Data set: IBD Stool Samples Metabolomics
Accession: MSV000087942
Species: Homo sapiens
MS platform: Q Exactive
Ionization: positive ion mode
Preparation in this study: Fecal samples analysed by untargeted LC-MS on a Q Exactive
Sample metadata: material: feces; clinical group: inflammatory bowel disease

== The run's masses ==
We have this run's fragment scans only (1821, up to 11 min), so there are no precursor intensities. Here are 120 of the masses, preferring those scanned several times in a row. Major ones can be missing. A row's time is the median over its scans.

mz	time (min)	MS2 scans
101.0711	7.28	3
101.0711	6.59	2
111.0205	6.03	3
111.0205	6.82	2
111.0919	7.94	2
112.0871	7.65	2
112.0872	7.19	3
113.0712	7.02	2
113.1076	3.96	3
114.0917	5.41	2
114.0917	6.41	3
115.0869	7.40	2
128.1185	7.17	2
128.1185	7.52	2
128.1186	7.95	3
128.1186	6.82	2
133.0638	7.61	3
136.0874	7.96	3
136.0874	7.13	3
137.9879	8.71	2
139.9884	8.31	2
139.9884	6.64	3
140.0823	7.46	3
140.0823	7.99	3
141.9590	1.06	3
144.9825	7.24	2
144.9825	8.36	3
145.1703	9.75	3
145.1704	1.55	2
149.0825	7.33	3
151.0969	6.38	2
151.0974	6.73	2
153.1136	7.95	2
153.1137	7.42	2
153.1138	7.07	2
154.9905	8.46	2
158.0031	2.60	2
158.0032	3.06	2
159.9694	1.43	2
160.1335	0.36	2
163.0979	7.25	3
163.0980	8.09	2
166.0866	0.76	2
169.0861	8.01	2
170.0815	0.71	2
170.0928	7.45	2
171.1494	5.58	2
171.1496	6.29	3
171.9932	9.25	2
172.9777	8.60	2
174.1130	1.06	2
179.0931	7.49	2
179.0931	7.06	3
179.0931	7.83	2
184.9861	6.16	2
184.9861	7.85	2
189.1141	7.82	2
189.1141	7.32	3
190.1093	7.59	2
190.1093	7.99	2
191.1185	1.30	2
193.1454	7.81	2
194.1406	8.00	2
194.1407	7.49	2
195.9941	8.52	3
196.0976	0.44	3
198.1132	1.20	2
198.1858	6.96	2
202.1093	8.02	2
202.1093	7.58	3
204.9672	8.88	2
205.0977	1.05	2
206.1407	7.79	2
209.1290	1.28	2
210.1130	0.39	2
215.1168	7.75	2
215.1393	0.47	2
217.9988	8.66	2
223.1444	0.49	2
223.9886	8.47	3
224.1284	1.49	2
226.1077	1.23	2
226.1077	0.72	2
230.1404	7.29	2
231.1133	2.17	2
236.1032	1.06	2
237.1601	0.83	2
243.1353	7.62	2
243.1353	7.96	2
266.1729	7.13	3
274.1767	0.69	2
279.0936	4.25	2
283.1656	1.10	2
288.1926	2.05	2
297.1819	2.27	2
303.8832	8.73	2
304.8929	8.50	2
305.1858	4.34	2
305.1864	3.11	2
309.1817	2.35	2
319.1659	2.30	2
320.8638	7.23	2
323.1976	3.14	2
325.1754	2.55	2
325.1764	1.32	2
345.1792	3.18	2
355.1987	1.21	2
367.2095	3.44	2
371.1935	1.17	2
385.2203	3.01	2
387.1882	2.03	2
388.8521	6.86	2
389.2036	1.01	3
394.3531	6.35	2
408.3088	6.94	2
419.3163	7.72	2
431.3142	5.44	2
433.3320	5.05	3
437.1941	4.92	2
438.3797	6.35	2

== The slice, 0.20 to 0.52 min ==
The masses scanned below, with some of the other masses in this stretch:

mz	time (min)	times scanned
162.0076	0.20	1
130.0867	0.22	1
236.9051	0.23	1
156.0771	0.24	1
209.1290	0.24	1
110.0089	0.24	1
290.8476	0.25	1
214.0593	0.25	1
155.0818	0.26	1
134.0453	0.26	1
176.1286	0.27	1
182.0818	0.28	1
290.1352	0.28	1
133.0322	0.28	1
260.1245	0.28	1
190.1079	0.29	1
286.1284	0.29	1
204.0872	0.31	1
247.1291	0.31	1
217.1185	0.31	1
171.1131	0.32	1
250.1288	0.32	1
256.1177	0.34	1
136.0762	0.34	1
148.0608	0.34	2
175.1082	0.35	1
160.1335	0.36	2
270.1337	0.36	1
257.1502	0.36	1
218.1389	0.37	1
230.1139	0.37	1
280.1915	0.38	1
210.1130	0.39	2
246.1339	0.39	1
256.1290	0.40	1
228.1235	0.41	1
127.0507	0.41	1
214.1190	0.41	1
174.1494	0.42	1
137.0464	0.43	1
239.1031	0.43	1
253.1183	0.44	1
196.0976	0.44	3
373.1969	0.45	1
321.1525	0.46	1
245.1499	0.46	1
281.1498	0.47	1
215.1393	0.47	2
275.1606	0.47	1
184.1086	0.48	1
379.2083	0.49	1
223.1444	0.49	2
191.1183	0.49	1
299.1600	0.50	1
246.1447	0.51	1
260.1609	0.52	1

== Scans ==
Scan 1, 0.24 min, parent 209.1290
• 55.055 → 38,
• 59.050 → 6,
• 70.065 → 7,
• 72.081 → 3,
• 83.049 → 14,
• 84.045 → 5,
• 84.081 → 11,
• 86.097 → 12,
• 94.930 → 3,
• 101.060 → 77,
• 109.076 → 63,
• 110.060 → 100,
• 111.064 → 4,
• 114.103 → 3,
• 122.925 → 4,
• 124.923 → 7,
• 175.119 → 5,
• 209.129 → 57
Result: The ion is C11H17N2O2+. Confidence 0.92.
Fragment ions:
- 209.129: precursor
- 110.060: C6H8NO+
- 109.076: C6H9N2+
- 101.060: C5H9O2+
- 86.097: C5H12N+
- 84.081: C5H10N+
- 84.045: C4H6NO+
- 83.049: C5H7O+
- 70.065: C4H8N+
- 59.050: C3H7O+
- 55.055: C4H7+

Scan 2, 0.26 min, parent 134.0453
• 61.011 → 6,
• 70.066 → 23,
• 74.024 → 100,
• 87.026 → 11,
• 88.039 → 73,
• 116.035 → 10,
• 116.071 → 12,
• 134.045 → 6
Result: Best structure, with high confidence: Aspartic acid, NC(CC(=O)O)C(=O)O (C4H7NO4, [M+H]+). Confidence 0.95. Class: Carboxylic acids and derivatives.
Possible structures for C4H7NO4 [M+H]+ (probability):
- 95% Aspartic acid, NC(CC(=O)O)C(=O)O
- 5% none of these
Fragment ions:
- 134.045: precursor
- 116.035: C4H6NO3+
- 88.039: C3H6NO2+
- 74.024: C2H4NO2+

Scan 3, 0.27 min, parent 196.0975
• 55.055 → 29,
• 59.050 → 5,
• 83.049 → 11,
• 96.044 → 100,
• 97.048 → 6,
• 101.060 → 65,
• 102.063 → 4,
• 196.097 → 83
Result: The ion is C10H14NO3+. Confidence 0.99.
Possible structures for C10H13NO3 [M+H]+ (probability):
- 14% 5-(4-oxo-1-pyridinyl)pentanoic acid, O=C(O)CCCCn1ccc(=O)cc1
- 3% O=C([O-])CCCC[n+]1cccc(O)c1 (in silico)
- 83% none of these
Fragment ions:
- 196.097: precursor
- 101.060: C5H9O2+
- 96.044: C5H6NO+
- 83.049: C5H7O+
- 59.050: C3H7O+
- 55.055: C4H7+

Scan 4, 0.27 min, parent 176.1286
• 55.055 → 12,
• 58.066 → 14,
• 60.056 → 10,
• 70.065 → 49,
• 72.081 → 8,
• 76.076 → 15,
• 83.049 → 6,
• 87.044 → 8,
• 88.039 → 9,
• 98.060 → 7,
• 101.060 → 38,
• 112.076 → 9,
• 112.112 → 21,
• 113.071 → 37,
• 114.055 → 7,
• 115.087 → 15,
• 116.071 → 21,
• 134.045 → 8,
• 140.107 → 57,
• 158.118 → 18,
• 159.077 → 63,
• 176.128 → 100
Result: Ion C8H18NO3+, likely [M+H]+ of C8H17NO3; structure open. Confidence 0.99.
Possible structures for C8H17NO3 [M+H]+ (probability):
- 24% 5-(2-hydroxypropylamino)pentanoic acid, CC(O)CNCCCCC(=O)O
- 4% 5-(3-hydroxypropylamino)pentanoic acid, O=C(O)CCCCNCCCO
- 72% none of these
Fragment ions:
- 176.128: precursor
- 158.118: C8H16NO2+
- 140.107: C8H14NO+
- 116.071: C5H10NO2+
- 114.055: C5H8NO2+
- 112.112: C7H14N+
- 112.076: C6H10NO+
- 101.060: C5H9O2+
- 98.060: C5H8NO+
- 88.039: C3H6NO2+
- 87.044: C4H7O2+
- 83.049: C5H7O+
- 76.076: C3H10NO+
- 72.081: C4H10N+
- 70.065: C4H8N+
- 58.066: C3H8N+
- 55.055: C4H7+

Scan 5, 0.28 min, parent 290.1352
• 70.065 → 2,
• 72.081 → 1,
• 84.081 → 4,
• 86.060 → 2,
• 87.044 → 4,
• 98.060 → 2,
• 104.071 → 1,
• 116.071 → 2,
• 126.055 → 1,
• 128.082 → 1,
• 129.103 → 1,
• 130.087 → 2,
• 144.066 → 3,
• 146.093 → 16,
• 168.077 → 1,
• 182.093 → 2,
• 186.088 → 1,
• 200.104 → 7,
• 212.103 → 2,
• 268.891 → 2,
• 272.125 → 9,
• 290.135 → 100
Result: The ion is C11H20N3O6+. Confidence 0.93.
Fragment ions:
- 290.135: precursor
- 272.125: C11H18N3O5+
- 212.103: C9H14N3O3+
- 200.104: C8H14N3O3+
- 186.088: C7H12N3O3+
- 182.093: C8H12N3O2+
- 168.077: C7H10N3O2+
- 146.093: C5H12N3O2+
- 144.066: C6H10NO3+
- 130.087: C6H12NO2+
- 129.103: C6H13N2O+
- 128.082: C5H10N3O+
- 126.055: C6H8NO2+
- 116.071: C5H10NO2+
- 104.071: C4H10NO2+
- 98.060: C5H8NO+
- 87.044: C4H7O2+
- 86.060: C4H8NO+
- 84.081: C5H10N+
- 72.081: C4H10N+
- 70.065: C4H8N+

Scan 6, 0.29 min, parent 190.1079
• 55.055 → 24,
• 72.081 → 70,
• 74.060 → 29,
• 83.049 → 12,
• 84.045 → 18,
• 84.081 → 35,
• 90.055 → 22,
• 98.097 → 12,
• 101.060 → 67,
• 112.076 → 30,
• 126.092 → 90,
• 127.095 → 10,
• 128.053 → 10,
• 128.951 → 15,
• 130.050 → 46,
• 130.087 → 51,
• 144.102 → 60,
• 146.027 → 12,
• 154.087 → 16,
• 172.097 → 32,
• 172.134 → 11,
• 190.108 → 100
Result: The ion is C8H16NO4+. Confidence 1.00. Class: Carboxylic acids and derivatives.
Fragment ions:
- 190.108: precursor
- 172.097: C8H14NO3+
- 154.087: C8H12NO2+
- 144.102: C7H14NO2+
- 130.087: C6H12NO2+
- 130.050: C5H8NO3+
- 126.092: C7H12NO+
- 112.076: C6H10NO+
- 101.060: C5H9O2+
- 98.097: C6H12N+
- 90.055: C3H8NO2+
- 84.081: C5H10N+
- 84.045: C4H6NO+
- 83.049: C5H7O+
- 74.060: C3H8NO+
- 72.081: C4H10N+
- 55.055: C4H7+

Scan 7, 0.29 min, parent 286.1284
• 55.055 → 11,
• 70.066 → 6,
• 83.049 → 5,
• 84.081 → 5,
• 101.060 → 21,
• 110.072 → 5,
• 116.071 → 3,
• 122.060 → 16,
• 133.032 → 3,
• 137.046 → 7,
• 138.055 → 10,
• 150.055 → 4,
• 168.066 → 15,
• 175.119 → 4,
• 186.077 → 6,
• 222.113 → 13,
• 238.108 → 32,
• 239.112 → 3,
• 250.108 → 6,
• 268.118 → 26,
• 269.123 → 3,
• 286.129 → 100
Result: Tentative composition C13H20NO6+. The call may need more than this one scan. Confidence 0.69.
Possible structures for C13H19NO6 [M+H]+ (probability):
- 12% OCC1OC(OCCc2ccccn2)C(O)C(O)C1O (in silico)
- 88% none of these
Fragment ions:
- 286.129: precursor
- 268.118: C13H18NO5+
- 250.108: C13H16NO4+
- 238.108: C12H16NO4+
- 222.113: C12H16NO3+
- 186.077: C8H12NO4+
- 168.066: C8H10NO3+
- 150.055: C8H8NO2+
- 138.055: C7H8NO2+
- 122.060: C7H8NO+
- 116.071: C5H10NO2+
- 101.060: C5H9O2+
- 84.081: C5H10N+
- 83.049: C5H7O+
- 70.066: C4H8N+
- 55.055: C4H7+

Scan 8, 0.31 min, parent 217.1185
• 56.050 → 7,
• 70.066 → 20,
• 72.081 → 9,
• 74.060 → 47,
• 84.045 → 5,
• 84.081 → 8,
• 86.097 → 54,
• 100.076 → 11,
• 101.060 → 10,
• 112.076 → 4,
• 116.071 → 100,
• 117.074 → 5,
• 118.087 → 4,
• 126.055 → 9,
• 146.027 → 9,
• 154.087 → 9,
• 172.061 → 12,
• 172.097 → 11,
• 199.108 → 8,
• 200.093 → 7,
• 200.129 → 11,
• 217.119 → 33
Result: The ion is C9H17N2O4+. Confidence 1.00. Class: Carboxylic acids and derivatives.
Fragment ions:
- 217.119: precursor
- 200.093: C9H14NO4+
- 199.108: C9H15N2O3+
- 172.097: C8H14NO3+
- 172.061: C7H10NO4+
- 154.087: C8H12NO2+
- 126.055: C6H8NO2+
- 116.071: C5H10NO2+
- 112.076: C6H10NO+
- 101.060: C5H9O2+
- 100.076: C5H10NO+
- 86.097: C5H12N+
- 84.081: C5H10N+
- 84.045: C4H6NO+
- 74.060: C3H8NO+
- 72.081: C4H10N+
- 70.066: C4H8N+
- 56.050: C3H6N+

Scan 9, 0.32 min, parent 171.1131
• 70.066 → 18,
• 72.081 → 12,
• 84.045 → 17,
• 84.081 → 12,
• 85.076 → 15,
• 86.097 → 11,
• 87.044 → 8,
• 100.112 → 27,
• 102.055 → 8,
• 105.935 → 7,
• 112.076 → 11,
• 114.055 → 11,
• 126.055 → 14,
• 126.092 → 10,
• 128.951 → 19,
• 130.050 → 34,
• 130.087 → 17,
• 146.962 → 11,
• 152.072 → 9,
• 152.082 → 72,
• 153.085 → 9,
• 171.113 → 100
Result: Ion C8H15N2O2+, likely [M+H]+ of C8H14N2O2; structure open. Confidence 0.76.
Fragment ions:
- 171.113: precursor
- 130.087: C6H12NO2+
- 126.092: C7H12NO+
- 126.055: C6H8NO2+
- 114.055: C5H8NO2+
- 112.076: C6H10NO+
- 102.055: C4H8NO2+
- 100.112: C6H14N+
- 87.044: C4H7O2+
- 86.097: C5H12N+
- 85.076: C4H9N2+
- 84.081: C5H10N+
- 84.045: C4H6NO+
- 72.081: C4H10N+
- 70.066: C4H8N+

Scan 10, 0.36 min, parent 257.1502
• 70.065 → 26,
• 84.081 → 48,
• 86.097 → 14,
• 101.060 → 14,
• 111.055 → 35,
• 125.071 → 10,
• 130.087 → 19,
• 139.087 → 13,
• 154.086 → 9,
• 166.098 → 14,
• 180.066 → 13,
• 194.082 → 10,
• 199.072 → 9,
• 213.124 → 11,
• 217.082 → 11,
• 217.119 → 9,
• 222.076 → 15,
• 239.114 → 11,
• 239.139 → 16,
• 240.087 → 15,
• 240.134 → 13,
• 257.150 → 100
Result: Tentative composition C12H21N2O4+. Confidence 0.83. Class: Carboxylic acids and derivatives.
Fragment ions:
- 257.150: precursor
- 239.139: C12H19N2O3+
- 217.119: C9H17N2O4+
- 213.124: C10H17N2O3+
- 199.072: C8H11N2O4+
- 194.082: C10H12NO3+
- 180.066: C9H10NO3+
- 154.086: C8H12NO2+
- 139.087: C7H11N2O+
- 130.087: C6H12NO2+
- 125.071: C6H9N2O+
- 111.055: C5H7N2O+
- 101.060: C5H9O2+
- 86.097: C5H12N+
- 84.081: C5H10N+
- 70.065: C4H8N+

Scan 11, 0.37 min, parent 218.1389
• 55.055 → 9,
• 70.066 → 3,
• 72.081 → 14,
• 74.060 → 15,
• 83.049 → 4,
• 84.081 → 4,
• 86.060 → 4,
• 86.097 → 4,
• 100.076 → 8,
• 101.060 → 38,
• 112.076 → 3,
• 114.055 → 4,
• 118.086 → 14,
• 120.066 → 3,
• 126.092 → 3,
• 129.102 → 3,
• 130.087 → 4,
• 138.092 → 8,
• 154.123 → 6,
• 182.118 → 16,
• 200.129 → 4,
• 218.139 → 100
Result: The ion is C10H20NO4+. Confidence 1.00.
Fragment ions:
- 218.139: precursor
- 200.129: C10H18NO3+
- 182.118: C10H16NO2+
- 154.123: C9H16NO+
- 138.092: C8H12NO+
- 130.087: C6H12NO2+
- 126.092: C7H12NO+
- 120.066: C4H10NO3+
- 118.086: C5H12NO2+
- 114.055: C5H8NO2+
- 112.076: C6H10NO+
- 101.060: C5H9O2+
- 100.076: C5H10NO+
- 86.097: C5H12N+
- 86.060: C4H8NO+
- 84.081: C5H10N+
- 83.049: C5H7O+
- 74.060: C3H8NO+
- 72.081: C4H10N+
- 70.066: C4H8N+
- 55.055: C4H7+

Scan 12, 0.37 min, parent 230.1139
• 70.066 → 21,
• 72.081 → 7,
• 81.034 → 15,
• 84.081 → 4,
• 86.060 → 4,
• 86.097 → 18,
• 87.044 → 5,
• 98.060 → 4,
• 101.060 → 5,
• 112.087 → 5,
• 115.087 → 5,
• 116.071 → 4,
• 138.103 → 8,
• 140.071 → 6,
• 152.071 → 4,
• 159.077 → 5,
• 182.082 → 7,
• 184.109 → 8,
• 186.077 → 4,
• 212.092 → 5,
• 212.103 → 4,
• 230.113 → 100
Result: Ion C9H16N3O4+, likely [M+H]+ of C9H15N3O4; structure open. Confidence 0.85.
Fragment ions:
- 230.113: precursor
- 212.103: C9H14N3O3+
- 186.077: C8H12NO4+
- 184.109: C8H14N3O2+
- 159.077: C6H11N2O3+
- 152.071: C8H10NO2+
- 140.071: C7H10NO2+
- 138.103: C7H12N3+
- 116.071: C5H10NO2+
- 115.087: C5H11N2O+
- 112.087: C5H10N3+
- 101.060: C5H9O2+
- 98.060: C5H8NO+
- 87.044: C4H7O2+
- 86.097: C5H12N+
- 86.060: C4H8NO+
- 84.081: C5H10N+
- 81.034: C5H5O+
- 72.081: C4H10N+
- 70.066: C4H8N+

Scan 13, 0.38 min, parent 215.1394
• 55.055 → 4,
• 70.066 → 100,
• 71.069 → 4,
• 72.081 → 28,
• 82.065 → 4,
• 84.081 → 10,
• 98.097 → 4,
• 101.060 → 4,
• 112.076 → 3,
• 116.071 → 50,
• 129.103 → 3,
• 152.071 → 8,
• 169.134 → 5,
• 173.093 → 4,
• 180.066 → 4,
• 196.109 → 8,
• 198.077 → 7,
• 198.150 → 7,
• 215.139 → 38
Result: Ion C10H19N2O3+, likely [M+H]+ of C10H18N2O3; structure open. Confidence 0.96. Class: Carboxylic acids and derivatives.
Possible structures for C10H18N2O3 [M+H]+ (probability):
- 16% H-Pro-Val-OH, CC(C)C(NC(=O)C1CCCN1)C(=O)O
- 84% none of these
Fragment ions:
- 215.139: precursor
- 169.134: C9H17N2O+
- 152.071: C8H10NO2+
- 116.071: C5H10NO2+
- 101.060: C5H9O2+
- 84.081: C5H10N+
- 82.065: C5H8N+
- 72.081: C4H10N+
- 70.066: C4H8N+

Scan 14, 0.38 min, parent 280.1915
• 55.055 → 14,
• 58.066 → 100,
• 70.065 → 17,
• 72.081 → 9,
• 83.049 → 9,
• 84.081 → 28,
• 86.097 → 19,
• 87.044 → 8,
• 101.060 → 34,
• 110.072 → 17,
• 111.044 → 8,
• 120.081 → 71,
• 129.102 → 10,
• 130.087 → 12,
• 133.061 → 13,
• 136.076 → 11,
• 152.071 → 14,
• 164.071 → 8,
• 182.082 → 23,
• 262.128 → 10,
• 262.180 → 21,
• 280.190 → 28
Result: The ion is C16H26NO3+. Confidence 0.98.
Fragment ions:
- 280.190: precursor
- 262.180: C16H24NO2+
- 182.082: C9H12NO3+
- 164.071: C9H10NO2+
- 152.071: C8H10NO2+
- 136.076: C8H10NO+
- 130.087: C6H12NO2+
- 120.081: C8H10N+
- 111.044: C6H7O2+
- 101.060: C5H9O2+
- 87.044: C4H7O2+
- 86.097: C5H12N+
- 84.081: C5H10N+
- 83.049: C5H7O+
- 72.081: C4H10N+
- 70.065: C4H8N+
- 58.066: C3H8N+
- 55.055: C4H7+

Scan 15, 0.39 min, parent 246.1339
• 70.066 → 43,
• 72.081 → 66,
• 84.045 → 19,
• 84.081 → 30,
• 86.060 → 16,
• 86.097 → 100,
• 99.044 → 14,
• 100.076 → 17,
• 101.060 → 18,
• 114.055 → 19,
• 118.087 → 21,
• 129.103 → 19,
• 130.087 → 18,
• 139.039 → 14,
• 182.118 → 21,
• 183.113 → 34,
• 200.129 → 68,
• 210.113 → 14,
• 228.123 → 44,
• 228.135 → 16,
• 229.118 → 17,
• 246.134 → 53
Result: The ion is C11H20NO5+. Confidence 0.95. Class: Carboxylic acids and derivatives.
Fragment ions:
- 246.134: precursor
- 228.123: C11H18NO4+
- 210.113: C11H16NO3+
- 200.129: C10H18NO3+
- 182.118: C10H16NO2+
- 130.087: C6H12NO2+
- 118.087: C5H12NO2+
- 114.055: C5H8NO2+
- 101.060: C5H9O2+
- 100.076: C5H10NO+
- 99.044: C5H7O2+
- 86.097: C5H12N+
- 86.060: C4H8NO+
- 84.081: C5H10N+
- 84.045: C4H6NO+
- 72.081: C4H10N+
- 70.066: C4H8N+

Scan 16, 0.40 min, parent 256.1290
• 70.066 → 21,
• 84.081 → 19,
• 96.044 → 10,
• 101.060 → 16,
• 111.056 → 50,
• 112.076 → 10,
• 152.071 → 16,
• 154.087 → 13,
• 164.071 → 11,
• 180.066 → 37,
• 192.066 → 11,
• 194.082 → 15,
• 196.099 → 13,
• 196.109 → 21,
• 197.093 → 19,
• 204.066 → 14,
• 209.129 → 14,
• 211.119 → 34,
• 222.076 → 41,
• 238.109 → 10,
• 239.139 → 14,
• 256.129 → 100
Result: The ion is C11H18N3O4+. Confidence 0.99.
Fragment ions:
- 256.129: precursor
- 197.093: C9H13N2O3+
- 196.109: C9H14N3O2+
- 194.082: C10H12NO3+
- 192.066: C10H10NO3+
- 180.066: C9H10NO3+
- 164.071: C9H10NO2+
- 154.087: C8H12NO2+
- 152.071: C8H10NO2+
- 112.076: C6H10NO+
- 111.056: C5H7N2O+
- 101.060: C5H9O2+
- 96.044: C5H6NO+
- 84.081: C5H10N+
- 70.066: C4H8N+

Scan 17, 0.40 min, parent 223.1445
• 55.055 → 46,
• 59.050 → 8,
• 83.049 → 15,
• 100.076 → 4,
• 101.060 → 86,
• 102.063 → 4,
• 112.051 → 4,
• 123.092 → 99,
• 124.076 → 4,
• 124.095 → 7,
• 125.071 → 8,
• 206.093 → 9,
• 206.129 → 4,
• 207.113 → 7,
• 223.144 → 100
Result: The ion is C12H19N2O2+. Confidence 0.96.
Fragment ions:
- 223.144: precursor
- 207.113: C11H15N2O2+
- 125.071: C6H9N2O+
- 124.076: C7H10NO+
- 123.092: C7H11N2+
- 101.060: C5H9O2+
- 83.049: C5H7O+
- 59.050: C3H7O+
- 55.055: C4H7+

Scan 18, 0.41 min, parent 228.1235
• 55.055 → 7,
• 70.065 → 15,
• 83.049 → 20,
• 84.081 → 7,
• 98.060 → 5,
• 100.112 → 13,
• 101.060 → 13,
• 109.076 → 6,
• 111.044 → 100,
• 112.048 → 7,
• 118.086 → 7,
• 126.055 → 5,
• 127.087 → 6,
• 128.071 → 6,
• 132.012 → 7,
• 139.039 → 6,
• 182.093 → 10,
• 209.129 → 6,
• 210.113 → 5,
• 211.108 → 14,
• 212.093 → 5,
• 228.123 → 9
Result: Ion C11H18NO4+, likely [M+H]+ of C11H17NO4; structure open. Confidence 0.91.
Fragment ions:
- 228.123: precursor
- 212.093: C10H14NO4+
- 210.113: C11H16NO3+
- 139.039: C7H7O3+
- 128.071: C6H10NO2+
- 126.055: C6H8NO2+
- 118.086: C5H12NO2+
- 111.044: C6H7O2+
- 101.060: C5H9O2+
- 100.112: C6H14N+
- 98.060: C5H8NO+
- 84.081: C5H10N+
- 83.049: C5H7O+
- 70.065: C4H8N+
- 55.055: C4H7+

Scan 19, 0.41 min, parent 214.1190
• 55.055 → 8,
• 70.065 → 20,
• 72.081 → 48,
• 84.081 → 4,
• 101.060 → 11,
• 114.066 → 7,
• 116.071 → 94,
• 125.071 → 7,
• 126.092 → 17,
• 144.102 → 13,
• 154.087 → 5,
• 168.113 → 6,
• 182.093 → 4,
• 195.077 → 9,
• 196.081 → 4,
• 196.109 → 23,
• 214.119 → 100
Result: Ion C9H16N3O3+, likely [M+H]+ of C9H15N3O3; structure open. Confidence 0.91.
Possible structures for C9H15N3O3 [M+H]+ (probability):
- 10% CC(C)C(NC(=O)C=CC(=N)N)C(=O)O (in silico)
- 90% none of these
Fragment ions:
- 214.119: precursor
- 196.109: C9H14N3O2+
- 182.093: C8H12N3O2+
- 168.113: C8H14N3O+
- 154.087: C8H12NO2+
- 144.102: C7H14NO2+
- 126.092: C7H12NO+
- 125.071: C6H9N2O+
- 116.071: C5H10NO2+
- 114.066: C4H8N3O+
- 101.060: C5H9O2+
- 84.081: C5H10N+
- 72.081: C4H10N+
- 70.065: C4H8N+
- 55.055: C4H7+

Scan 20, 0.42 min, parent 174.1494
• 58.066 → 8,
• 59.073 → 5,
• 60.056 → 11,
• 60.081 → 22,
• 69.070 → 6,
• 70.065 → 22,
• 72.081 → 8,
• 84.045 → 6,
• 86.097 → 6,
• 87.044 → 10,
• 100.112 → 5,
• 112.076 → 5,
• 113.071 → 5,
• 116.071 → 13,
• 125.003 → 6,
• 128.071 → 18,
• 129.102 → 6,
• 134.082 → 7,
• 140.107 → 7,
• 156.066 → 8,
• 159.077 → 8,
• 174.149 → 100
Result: The ion is C9H20NO2+. Confidence 0.95.
Fragment ions:
- 174.149: precursor
- 140.107: C8H14NO+
- 116.071: C5H10NO2+
- 112.076: C6H10NO+
- 100.112: C6H14N+
- 87.044: C4H7O2+
- 86.097: C5H12N+
- 84.045: C4H6NO+
- 72.081: C4H10N+
- 70.065: C4H8N+
- 69.070: C5H9+
- 60.081: C3H10N+
- 58.066: C3H8N+

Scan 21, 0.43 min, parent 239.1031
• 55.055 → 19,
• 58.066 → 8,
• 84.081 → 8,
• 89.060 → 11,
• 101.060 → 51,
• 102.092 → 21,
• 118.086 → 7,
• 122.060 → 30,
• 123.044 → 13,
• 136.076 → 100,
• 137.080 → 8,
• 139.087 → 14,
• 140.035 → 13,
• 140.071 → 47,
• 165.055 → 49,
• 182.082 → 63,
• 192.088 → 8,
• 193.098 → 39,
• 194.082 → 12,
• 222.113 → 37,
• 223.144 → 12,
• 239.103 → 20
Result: Likely Gly-Tyr, NCC(=O)NC(Cc1ccc(O)cc1)C(=O)O or a close isomer (C11H14N2O4, [M+H]+). Confidence 0.83.
Possible structures for C11H14N2O4 [M+H]+ (probability):
- 48% Gly-Tyr, NCC(=O)NC(Cc1ccc(O)cc1)C(=O)O
- 52% none of these
Fragment ions:
- 239.103: precursor
- 194.082: C10H12NO3+
- 193.098: C10H13N2O2+
- 182.082: C9H12NO3+
- 165.055: C9H9O3+
- 140.071: C7H10NO2+
- 140.035: C6H6NO3+
- 139.087: C7H11N2O+
- 136.076: C8H10NO+
- 123.044: C7H7O2+
- 122.060: C7H8NO+
- 118.086: C5H12NO2+
- 102.092: C5H12NO+
- 101.060: C5H9O2+
- 89.060: C4H9O2+
- 84.081: C5H10N+
- 58.066: C3H8N+
- 55.055: C4H7+

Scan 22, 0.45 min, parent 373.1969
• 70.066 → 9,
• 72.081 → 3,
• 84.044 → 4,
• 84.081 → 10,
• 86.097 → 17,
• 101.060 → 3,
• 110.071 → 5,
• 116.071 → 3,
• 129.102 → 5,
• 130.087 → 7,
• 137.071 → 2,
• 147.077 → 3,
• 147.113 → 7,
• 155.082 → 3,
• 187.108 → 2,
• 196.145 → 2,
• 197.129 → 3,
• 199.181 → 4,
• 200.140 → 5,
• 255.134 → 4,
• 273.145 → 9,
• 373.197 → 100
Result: Tentative composition C17H29N2O7+. This ion alone may not settle the call. Confidence 0.53.
Fragment ions:
- 373.197: precursor
- 273.145: C12H21N2O5+
- 255.134: C12H19N2O4+
- 199.181: C11H23N2O+
- 197.129: C10H17N2O2+
- 187.108: C8H15N2O3+
- 155.082: C7H11N2O2+
- 147.113: C6H15N2O2+
- 147.077: C5H11N2O3+
- 137.071: C7H9N2O+
- 130.087: C6H12NO2+
- 129.102: C6H13N2O+
- 116.071: C5H10NO2+
- 101.060: C5H9O2+
- 86.097: C5H12N+
- 84.081: C5H10N+
- 84.044: C4H6NO+
- 72.081: C4H10N+
- 70.066: C4H8N+

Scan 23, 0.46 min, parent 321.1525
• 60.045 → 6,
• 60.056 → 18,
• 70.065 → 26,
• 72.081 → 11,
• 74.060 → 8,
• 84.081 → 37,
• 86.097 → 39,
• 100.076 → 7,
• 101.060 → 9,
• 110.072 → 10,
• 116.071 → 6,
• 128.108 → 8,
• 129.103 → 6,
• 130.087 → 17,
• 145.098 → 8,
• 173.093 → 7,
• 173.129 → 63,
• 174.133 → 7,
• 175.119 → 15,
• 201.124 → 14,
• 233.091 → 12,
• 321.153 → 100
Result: Fragments with one fitting formula: 173.129 C8H17N2O2+, 173.093 C7H13N2O3+, 145.098 C6H13N2O2+, 130.087 C6H12NO2+, 129.103 C6H13N2O+, 128.108 C7H14NO+, 116.071 C5H10NO2+, 110.072 C5H8N3+, 101.060 C5H9O2+, 100.076 C5H10NO+, 86.097 C5H12N+, 84.081 C5H10N+, 74.060 C3H8NO+, 72.081 C4H10N+, 70.065 C4H8N+, 60.045 C2H6NO+. Commonly read as 110.072 (histidine immonium), 86.097 (leucine or isoleucine immonium), 84.081 (lysine or pipecolate immonium), though other structures fit. Candidate ion formulas, none certain: C10H21N6O6+, score 0.28. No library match.

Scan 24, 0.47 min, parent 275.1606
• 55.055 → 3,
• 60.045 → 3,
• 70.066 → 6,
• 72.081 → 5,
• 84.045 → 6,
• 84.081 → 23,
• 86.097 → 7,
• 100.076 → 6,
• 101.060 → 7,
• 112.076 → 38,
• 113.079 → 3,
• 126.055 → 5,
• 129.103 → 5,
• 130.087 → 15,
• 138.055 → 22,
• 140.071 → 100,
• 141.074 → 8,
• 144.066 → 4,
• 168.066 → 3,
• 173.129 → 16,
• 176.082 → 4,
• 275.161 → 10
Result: Ion C12H23N2O5+, likely [M+H]+ of C12H22N2O5; structure open. Confidence 0.85. Class: Carboxylic acids and derivatives.
Fragment ions:
- 275.161: precursor
- 173.129: C8H17N2O2+
- 144.066: C6H10NO3+
- 140.071: C7H10NO2+
- 138.055: C7H8NO2+
- 130.087: C6H12NO2+
- 129.103: C6H13N2O+
- 126.055: C6H8NO2+
- 112.076: C6H10NO+
- 101.060: C5H9O2+
- 100.076: C5H10NO+
- 86.097: C5H12N+
- 84.081: C5H10N+
- 84.045: C4H6NO+
- 72.081: C4H10N+
- 70.066: C4H8N+

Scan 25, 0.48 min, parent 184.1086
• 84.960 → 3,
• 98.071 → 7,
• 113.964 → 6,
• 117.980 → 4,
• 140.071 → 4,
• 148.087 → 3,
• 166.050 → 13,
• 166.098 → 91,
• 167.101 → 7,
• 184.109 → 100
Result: Tentative composition C8H14N3O2+. Confidence 0.63.
Fragment ions:
- 184.109: precursor
- 166.098: C8H12N3O+
- 140.071: C7H10NO2+
- 98.071: C4H8N3+

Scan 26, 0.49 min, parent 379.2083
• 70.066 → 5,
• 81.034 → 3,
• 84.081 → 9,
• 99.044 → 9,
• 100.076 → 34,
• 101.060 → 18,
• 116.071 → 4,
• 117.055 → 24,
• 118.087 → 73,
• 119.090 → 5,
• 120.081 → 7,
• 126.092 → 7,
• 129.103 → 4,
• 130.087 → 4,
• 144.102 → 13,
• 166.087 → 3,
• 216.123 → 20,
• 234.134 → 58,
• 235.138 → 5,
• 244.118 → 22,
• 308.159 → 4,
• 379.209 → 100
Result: Tentative composition C16H31N2O8+. Confidence 0.60.
Fragment ions:
- 379.209: precursor
- 244.118: C11H18NO5+
- 234.134: C10H20NO5+
- 216.123: C10H18NO4+
- 166.087: C9H12NO2+
- 144.102: C7H14NO2+
- 130.087: C6H12NO2+
- 129.103: C6H13N2O+
- 126.092: C7H12NO+
- 120.081: C8H10N+
- 118.087: C5H12NO2+
- 117.055: C5H9O3+
- 116.071: C5H10NO2+
- 101.060: C5H9O2+
- 100.076: C5H10NO+
- 99.044: C5H7O2+
- 84.081: C5H10N+
- 81.034: C5H5O+
- 70.066: C4H8N+

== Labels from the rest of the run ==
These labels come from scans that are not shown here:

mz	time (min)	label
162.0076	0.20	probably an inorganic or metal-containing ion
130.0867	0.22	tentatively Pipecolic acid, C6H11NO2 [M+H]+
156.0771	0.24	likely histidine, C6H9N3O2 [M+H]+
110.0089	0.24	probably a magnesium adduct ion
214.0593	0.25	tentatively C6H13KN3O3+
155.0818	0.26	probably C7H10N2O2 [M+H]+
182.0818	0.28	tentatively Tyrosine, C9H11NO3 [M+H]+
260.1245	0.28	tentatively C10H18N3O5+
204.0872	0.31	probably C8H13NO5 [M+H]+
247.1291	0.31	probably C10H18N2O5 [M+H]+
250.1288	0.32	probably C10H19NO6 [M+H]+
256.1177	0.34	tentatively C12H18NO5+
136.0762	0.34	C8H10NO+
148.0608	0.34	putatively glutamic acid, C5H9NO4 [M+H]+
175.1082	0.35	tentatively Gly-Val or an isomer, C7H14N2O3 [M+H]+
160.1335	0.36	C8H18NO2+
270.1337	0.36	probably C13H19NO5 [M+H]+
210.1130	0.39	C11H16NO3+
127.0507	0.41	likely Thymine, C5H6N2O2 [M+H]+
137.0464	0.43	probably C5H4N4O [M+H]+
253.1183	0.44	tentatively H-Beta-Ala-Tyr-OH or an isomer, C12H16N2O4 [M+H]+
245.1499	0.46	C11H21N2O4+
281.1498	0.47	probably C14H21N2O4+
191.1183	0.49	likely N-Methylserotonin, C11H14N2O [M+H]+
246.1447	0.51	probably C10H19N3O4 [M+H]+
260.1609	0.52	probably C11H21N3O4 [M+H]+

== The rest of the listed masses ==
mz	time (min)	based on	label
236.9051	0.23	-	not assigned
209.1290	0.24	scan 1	C11H17N2O2+
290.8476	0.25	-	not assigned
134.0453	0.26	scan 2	Aspartic acid, C4H7NO4 [M+H]+
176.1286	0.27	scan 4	probably C8H17NO3 [M+H]+
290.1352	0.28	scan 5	C11H20N3O6+
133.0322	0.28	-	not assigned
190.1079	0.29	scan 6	C8H16NO4+
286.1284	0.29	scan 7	tentatively C13H20NO6+
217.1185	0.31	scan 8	C9H17N2O4+
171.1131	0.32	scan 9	probably C8H14N2O2 [M+H]+
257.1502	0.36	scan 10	tentatively C12H21N2O4+
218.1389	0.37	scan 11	C10H20NO4+
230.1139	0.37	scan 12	probably C9H15N3O4 [M+H]+
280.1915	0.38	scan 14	C16H26NO3+
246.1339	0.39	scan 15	C11H20NO5+
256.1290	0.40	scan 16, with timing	probably [M+NH4]+ of the molecule that gives 239.1031 (likely Gly-Tyr or an isomer)
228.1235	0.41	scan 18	probably C11H17NO4 [M+H]+
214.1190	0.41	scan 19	probably C9H15N3O3 [M+H]+
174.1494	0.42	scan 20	C9H20NO2+
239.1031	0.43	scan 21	likely Gly-Tyr or an isomer, C11H14N2O4 [M+H]+
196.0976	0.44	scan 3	C10H14NO3+
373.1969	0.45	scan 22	tentatively C17H29N2O7+
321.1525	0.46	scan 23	not assigned
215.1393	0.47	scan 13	probably C10H18N2O3 [M+H]+
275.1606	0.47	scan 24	probably C12H22N2O5 [M+H]+
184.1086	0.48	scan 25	tentatively C8H14N3O2+
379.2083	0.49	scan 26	tentatively C16H31N2O8+
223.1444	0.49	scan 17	C12H19N2O2+
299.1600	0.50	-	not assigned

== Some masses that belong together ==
- At 0.43 min, 2 masses probably come from one molecule, likely Gly-Tyr or an isomer (C11H14N2O4): 239.1031 [M+H]+ and 256.1290 [M+NH4]+.